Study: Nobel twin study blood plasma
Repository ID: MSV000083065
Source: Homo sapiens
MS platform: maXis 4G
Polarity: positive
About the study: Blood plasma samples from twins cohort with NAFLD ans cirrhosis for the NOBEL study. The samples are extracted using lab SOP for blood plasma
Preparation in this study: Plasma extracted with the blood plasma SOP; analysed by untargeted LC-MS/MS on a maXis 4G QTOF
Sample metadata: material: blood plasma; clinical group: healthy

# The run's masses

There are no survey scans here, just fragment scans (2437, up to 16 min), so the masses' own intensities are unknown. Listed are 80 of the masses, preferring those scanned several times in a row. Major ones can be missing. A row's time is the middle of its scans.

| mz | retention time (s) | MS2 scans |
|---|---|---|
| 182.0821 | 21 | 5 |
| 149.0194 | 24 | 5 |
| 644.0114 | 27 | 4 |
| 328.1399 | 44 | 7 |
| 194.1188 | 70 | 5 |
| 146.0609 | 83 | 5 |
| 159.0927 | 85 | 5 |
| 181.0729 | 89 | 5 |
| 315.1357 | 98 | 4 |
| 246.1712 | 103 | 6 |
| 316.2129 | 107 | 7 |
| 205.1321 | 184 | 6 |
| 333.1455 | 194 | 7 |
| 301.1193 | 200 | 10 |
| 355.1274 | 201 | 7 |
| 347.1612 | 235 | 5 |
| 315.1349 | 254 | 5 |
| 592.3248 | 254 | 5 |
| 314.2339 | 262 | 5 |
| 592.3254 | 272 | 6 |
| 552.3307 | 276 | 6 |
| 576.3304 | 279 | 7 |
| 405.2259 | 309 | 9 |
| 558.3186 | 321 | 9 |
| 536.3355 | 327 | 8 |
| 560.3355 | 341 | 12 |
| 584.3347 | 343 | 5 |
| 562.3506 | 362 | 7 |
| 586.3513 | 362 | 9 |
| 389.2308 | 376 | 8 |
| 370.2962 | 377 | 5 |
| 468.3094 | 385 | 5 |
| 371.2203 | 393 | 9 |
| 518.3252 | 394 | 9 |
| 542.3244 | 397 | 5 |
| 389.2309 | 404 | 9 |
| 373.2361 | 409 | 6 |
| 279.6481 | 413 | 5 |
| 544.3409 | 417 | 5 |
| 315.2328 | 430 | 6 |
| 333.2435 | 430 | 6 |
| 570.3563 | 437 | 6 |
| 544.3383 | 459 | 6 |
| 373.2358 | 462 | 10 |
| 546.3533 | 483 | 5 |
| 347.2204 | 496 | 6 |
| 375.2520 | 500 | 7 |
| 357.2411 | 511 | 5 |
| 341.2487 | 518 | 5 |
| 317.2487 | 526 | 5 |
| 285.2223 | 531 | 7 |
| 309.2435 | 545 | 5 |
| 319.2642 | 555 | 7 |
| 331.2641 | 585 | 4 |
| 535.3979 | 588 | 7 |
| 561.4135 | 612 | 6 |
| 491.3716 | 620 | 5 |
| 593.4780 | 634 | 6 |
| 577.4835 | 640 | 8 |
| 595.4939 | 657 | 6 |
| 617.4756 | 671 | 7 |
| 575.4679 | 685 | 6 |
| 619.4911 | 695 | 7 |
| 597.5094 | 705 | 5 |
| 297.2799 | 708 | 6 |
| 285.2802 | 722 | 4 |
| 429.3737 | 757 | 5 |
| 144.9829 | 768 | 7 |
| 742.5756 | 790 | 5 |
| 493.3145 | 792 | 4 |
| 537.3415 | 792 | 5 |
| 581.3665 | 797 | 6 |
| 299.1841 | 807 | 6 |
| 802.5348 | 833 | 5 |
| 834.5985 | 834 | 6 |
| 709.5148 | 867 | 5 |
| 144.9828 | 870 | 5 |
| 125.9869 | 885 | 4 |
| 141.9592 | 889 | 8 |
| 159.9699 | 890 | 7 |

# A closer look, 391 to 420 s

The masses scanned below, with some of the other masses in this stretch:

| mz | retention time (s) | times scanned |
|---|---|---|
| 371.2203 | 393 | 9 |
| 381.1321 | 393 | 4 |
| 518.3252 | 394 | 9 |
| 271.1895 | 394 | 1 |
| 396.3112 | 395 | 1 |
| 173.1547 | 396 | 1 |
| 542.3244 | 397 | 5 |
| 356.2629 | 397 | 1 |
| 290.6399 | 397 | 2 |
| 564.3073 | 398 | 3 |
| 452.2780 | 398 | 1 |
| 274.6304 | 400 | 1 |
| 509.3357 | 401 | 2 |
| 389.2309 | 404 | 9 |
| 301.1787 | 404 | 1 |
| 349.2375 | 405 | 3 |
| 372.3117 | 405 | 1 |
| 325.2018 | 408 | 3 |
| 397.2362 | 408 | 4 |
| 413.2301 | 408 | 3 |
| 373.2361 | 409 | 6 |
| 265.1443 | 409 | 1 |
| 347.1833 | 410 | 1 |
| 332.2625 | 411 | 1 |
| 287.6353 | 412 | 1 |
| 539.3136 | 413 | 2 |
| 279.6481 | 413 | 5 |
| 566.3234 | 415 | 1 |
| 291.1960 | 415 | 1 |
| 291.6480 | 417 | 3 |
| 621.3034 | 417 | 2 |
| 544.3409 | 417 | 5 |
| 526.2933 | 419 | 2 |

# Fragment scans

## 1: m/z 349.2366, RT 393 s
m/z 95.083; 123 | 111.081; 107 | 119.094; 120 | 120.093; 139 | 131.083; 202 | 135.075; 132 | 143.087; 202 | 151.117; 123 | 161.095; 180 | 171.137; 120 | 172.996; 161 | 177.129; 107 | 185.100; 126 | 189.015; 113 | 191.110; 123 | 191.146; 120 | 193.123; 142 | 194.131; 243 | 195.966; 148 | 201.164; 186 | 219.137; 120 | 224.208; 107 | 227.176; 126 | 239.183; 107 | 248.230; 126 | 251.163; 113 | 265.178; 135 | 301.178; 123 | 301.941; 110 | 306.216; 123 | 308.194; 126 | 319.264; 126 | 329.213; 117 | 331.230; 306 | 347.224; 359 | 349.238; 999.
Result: Best ion formula, uncertain: C19H34NaO4+. This ion alone may not settle the call.

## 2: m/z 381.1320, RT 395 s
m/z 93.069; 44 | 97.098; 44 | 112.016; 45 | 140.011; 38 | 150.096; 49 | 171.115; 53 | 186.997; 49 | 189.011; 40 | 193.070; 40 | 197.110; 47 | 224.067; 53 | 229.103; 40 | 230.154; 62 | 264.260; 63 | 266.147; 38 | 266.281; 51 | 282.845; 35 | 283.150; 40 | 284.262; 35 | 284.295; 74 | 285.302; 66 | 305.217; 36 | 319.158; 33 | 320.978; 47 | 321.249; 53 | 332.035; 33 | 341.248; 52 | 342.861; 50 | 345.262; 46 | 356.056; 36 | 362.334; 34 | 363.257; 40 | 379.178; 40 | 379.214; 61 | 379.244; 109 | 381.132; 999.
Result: Best ion formula, uncertain: C20H22NaO6+.

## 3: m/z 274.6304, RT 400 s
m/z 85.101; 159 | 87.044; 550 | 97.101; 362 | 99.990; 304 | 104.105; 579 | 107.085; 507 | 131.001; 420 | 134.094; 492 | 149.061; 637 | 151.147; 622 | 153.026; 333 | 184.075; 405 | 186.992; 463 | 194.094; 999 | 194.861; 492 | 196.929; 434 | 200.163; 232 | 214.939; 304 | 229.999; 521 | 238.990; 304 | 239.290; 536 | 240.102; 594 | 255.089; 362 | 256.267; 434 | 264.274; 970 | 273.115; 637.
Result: Formula: undetermined. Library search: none.

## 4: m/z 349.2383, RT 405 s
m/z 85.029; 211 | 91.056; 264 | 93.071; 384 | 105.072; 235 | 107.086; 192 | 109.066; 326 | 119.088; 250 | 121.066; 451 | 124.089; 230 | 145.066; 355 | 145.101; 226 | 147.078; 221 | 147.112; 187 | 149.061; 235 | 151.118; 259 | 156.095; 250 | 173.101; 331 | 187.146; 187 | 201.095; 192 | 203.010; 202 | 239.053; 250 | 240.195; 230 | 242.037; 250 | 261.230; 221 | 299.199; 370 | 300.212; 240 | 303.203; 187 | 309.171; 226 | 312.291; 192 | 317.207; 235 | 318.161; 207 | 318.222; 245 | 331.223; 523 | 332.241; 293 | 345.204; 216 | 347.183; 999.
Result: Small ions: 121.066 C8H9O+, 109.066 C7H9O+, 107.086 C8H11+, 93.071 C7H9+, 85.029 C4H5O2+. Formula: undetermined. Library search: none.

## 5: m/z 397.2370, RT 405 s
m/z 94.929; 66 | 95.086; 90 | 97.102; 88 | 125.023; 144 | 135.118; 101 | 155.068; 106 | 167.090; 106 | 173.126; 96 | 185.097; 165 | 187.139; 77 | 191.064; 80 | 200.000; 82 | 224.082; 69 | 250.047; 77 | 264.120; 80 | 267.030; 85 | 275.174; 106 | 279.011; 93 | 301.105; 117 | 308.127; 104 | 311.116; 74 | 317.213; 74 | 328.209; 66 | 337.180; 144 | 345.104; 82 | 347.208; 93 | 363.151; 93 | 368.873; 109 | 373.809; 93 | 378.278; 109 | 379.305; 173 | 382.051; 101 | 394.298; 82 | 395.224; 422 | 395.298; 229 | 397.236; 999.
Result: Best ion formula, uncertain: C23H34NaO4+. A better scan would help confirm this.

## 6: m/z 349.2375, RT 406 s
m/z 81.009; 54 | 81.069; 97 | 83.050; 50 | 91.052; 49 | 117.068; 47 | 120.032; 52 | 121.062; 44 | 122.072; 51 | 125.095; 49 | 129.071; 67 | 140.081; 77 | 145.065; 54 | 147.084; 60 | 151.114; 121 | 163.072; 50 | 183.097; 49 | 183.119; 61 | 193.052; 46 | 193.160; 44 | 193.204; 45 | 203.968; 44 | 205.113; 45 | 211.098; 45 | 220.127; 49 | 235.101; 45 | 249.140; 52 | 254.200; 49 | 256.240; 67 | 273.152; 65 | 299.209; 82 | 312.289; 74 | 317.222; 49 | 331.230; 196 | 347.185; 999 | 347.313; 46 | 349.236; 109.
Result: Best ion formula, uncertain: C21H33O4+. Some main peaks are unassigned, so the spectrum may be mixed.

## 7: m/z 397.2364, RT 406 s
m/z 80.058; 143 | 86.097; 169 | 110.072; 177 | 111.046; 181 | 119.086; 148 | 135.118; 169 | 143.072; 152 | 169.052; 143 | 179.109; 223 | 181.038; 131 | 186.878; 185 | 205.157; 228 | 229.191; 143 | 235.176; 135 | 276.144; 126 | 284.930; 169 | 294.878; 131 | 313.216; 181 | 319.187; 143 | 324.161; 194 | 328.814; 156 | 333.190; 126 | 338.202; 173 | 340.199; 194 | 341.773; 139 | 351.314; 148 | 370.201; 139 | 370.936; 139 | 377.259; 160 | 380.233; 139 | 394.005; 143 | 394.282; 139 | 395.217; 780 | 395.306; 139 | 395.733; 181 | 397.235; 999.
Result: Small ions: 135.118 C10H15+, 119.086 C9H11+, 86.097 C5H12N+. Often a marker: 86.097 (leucine or isoleucine immonium); isomers are possible. Formula: undetermined. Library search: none.

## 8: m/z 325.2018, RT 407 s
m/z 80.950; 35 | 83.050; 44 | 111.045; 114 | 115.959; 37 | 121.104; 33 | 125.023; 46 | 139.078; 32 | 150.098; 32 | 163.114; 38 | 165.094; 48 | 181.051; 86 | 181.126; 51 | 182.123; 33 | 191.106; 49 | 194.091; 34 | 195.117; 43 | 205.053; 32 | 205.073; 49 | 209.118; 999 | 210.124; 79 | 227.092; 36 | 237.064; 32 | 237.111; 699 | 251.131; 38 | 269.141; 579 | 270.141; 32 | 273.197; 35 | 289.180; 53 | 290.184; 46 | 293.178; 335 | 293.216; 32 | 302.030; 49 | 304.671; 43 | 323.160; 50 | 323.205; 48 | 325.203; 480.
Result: Best ion formula, uncertain: C18H29O5+. A better scan would help confirm this.
Peaks: 83.050: C5H7O+; 111.045: C6H7O2+; 125.023: C6H5O3+; 181.051: C9H9O4+; 195.117: C15H15+; 209.118: C12H17O3+; 269.141: C14H21O5+ loss of C4H8; 289.180: C18H25O3+ loss of 2 H2O; 325.203: C18H29O5+ (precursor)

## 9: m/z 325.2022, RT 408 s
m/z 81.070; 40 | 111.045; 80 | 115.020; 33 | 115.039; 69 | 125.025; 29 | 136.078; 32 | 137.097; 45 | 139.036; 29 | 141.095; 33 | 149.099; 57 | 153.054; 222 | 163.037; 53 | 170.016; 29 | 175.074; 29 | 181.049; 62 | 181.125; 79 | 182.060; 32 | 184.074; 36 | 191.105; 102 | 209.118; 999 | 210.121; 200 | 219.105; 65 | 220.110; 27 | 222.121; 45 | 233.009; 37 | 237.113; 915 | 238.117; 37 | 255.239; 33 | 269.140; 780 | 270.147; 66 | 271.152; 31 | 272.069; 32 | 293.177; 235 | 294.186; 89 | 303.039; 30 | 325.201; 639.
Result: Ion C18H29O5+, likely [M+H]+ of C18H28O5; structure open.
Peaks: 111.045: C6H7O2+; 115.039: C5H7O3+; 137.097: C9H13O+; 209.118: C12H17O3+; 237.113: C13H17O4+ loss of C5H12O; 269.140: C14H21O5+ loss of C4H8; 293.177: C17H25O4+ loss of CH4O; 325.201: C18H29O5+ (precursor)

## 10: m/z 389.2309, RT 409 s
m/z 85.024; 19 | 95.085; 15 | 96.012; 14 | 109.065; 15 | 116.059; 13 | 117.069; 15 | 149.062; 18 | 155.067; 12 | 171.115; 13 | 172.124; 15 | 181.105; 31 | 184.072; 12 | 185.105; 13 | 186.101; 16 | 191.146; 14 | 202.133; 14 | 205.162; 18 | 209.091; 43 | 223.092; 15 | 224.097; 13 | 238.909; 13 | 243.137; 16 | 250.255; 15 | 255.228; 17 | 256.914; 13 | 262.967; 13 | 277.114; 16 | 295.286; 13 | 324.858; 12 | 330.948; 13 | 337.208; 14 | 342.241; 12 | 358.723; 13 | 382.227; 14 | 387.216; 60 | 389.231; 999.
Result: Best ion formula, uncertain: C21H34NaO5+.

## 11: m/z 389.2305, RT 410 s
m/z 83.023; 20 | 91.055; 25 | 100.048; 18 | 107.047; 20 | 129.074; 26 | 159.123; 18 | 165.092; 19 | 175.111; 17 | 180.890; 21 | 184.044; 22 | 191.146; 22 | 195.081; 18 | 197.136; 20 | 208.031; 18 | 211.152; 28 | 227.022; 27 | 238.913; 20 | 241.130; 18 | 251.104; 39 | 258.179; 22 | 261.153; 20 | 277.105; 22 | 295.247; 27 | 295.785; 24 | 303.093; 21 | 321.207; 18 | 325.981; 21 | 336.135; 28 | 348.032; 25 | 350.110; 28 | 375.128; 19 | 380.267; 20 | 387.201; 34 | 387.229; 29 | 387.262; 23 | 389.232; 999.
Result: Best ion formula, uncertain: C21H34NaO5+. A better scan would help confirm this.

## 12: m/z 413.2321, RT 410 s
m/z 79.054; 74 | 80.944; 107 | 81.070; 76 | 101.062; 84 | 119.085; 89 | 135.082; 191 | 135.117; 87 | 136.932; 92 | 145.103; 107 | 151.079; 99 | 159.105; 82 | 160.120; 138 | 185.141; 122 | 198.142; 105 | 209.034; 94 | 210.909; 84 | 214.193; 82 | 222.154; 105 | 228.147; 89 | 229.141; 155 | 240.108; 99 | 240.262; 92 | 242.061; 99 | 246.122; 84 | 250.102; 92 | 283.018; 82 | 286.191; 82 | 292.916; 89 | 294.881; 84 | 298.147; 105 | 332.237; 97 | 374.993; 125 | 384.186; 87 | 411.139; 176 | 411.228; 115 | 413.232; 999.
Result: Best ion formula, uncertain: C23H34NaO5+. A better scan would help confirm this.

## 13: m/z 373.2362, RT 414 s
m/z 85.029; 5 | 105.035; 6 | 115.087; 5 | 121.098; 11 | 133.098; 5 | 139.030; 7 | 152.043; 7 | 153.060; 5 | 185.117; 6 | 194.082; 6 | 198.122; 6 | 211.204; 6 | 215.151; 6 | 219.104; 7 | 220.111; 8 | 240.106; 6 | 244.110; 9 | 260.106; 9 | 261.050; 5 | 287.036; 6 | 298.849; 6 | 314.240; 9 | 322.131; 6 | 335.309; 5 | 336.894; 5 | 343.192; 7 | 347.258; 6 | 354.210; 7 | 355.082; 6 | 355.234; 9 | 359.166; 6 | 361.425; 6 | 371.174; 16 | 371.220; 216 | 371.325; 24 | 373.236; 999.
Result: Best ion formula, uncertain: C21H34NaO4+.

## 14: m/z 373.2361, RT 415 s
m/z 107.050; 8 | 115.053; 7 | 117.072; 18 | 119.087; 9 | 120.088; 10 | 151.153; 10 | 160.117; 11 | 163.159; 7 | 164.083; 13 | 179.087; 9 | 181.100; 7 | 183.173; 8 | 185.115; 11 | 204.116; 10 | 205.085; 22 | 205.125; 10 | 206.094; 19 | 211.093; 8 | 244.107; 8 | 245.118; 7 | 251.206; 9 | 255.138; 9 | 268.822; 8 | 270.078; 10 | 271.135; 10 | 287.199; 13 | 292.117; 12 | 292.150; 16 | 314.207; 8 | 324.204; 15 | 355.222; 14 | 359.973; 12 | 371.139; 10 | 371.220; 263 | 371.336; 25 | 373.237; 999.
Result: Ion C21H34NaO4+, likely [M+Na]+ of C21H34O4; structure open.

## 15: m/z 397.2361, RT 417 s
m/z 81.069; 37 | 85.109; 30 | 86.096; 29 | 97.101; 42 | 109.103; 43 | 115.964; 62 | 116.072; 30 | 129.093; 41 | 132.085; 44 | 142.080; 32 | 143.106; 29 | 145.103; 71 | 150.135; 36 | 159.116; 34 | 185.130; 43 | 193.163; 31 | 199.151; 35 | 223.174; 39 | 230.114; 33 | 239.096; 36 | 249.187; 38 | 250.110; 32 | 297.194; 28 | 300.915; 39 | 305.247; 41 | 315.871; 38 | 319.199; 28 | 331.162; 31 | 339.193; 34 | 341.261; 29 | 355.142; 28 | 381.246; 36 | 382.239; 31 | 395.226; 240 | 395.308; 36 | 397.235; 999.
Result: Small ions: 116.072 C5H10NO2+, 109.103 C8H13+, 97.101 C7H13+, 86.096 C5H12N+. Formula: undetermined. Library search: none.

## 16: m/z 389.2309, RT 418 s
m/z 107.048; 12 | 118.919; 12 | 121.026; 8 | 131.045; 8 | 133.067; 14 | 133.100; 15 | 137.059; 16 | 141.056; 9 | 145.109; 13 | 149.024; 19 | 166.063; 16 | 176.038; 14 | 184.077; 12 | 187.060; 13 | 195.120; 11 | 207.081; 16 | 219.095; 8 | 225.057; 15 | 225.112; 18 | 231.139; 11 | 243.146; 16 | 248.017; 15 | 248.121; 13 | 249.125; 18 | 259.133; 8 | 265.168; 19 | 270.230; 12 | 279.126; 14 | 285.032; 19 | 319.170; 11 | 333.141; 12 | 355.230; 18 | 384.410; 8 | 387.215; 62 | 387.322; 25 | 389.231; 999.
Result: Best ion formula, uncertain: C21H34NaO5+. A better scan would help confirm this.

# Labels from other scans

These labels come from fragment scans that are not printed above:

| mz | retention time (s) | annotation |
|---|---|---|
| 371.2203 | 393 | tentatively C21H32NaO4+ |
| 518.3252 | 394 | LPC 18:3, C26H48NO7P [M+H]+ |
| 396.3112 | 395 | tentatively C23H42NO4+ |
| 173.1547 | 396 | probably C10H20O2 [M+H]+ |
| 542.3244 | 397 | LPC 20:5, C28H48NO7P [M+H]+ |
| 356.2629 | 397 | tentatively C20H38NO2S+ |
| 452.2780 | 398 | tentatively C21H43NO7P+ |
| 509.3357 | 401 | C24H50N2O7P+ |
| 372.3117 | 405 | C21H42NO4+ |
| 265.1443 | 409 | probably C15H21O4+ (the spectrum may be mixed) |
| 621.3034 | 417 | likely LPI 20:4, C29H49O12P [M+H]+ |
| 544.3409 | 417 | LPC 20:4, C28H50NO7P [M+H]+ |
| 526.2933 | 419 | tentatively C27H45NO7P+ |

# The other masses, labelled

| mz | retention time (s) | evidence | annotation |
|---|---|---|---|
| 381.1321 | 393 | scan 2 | tentatively C20H22NaO6+ |
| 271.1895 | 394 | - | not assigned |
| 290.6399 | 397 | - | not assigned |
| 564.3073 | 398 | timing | probably [M+Na]+ of the molecule that gives 542.3244 (LPC 20:5) |
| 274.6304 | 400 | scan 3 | not assigned |
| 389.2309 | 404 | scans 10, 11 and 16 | tentatively C21H34NaO5+ |
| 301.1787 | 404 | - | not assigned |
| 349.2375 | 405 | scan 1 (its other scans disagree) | tentatively C19H34NaO4+ |
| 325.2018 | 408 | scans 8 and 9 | probably C18H28O5 [M+H]+ |
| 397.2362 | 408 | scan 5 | tentatively C23H34NaO4+ |
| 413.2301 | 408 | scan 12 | tentatively C23H34NaO5+ |
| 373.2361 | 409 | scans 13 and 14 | probably C21H34O4 [M+Na]+ |
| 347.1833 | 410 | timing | probably [M+Na]+ of the molecule that gives 325.2018 (C18H28O5) |
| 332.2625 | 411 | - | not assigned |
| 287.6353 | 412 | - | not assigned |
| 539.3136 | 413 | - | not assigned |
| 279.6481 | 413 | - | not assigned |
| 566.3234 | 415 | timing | probably [M+Na]+ of the molecule that gives 544.3409 (LPC 20:4) |
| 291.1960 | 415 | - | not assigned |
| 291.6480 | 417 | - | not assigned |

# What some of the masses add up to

- At 397 s, 2 masses probably come from one molecule, LPC 20:5 (C28H48NO7P): 542.3244 [M+H]+ and 564.3073 [M+Na]+.
- At 408 s, 2 masses probably come from one molecule, C18H28O5: 325.2018 [M+H]+ and 347.1833 [M+Na]+.
- At 417 s, 2 masses probably come from one molecule, LPC 20:4 (C28H50NO7P): 544.3409 [M+H]+ and 566.3234 [M+Na]+.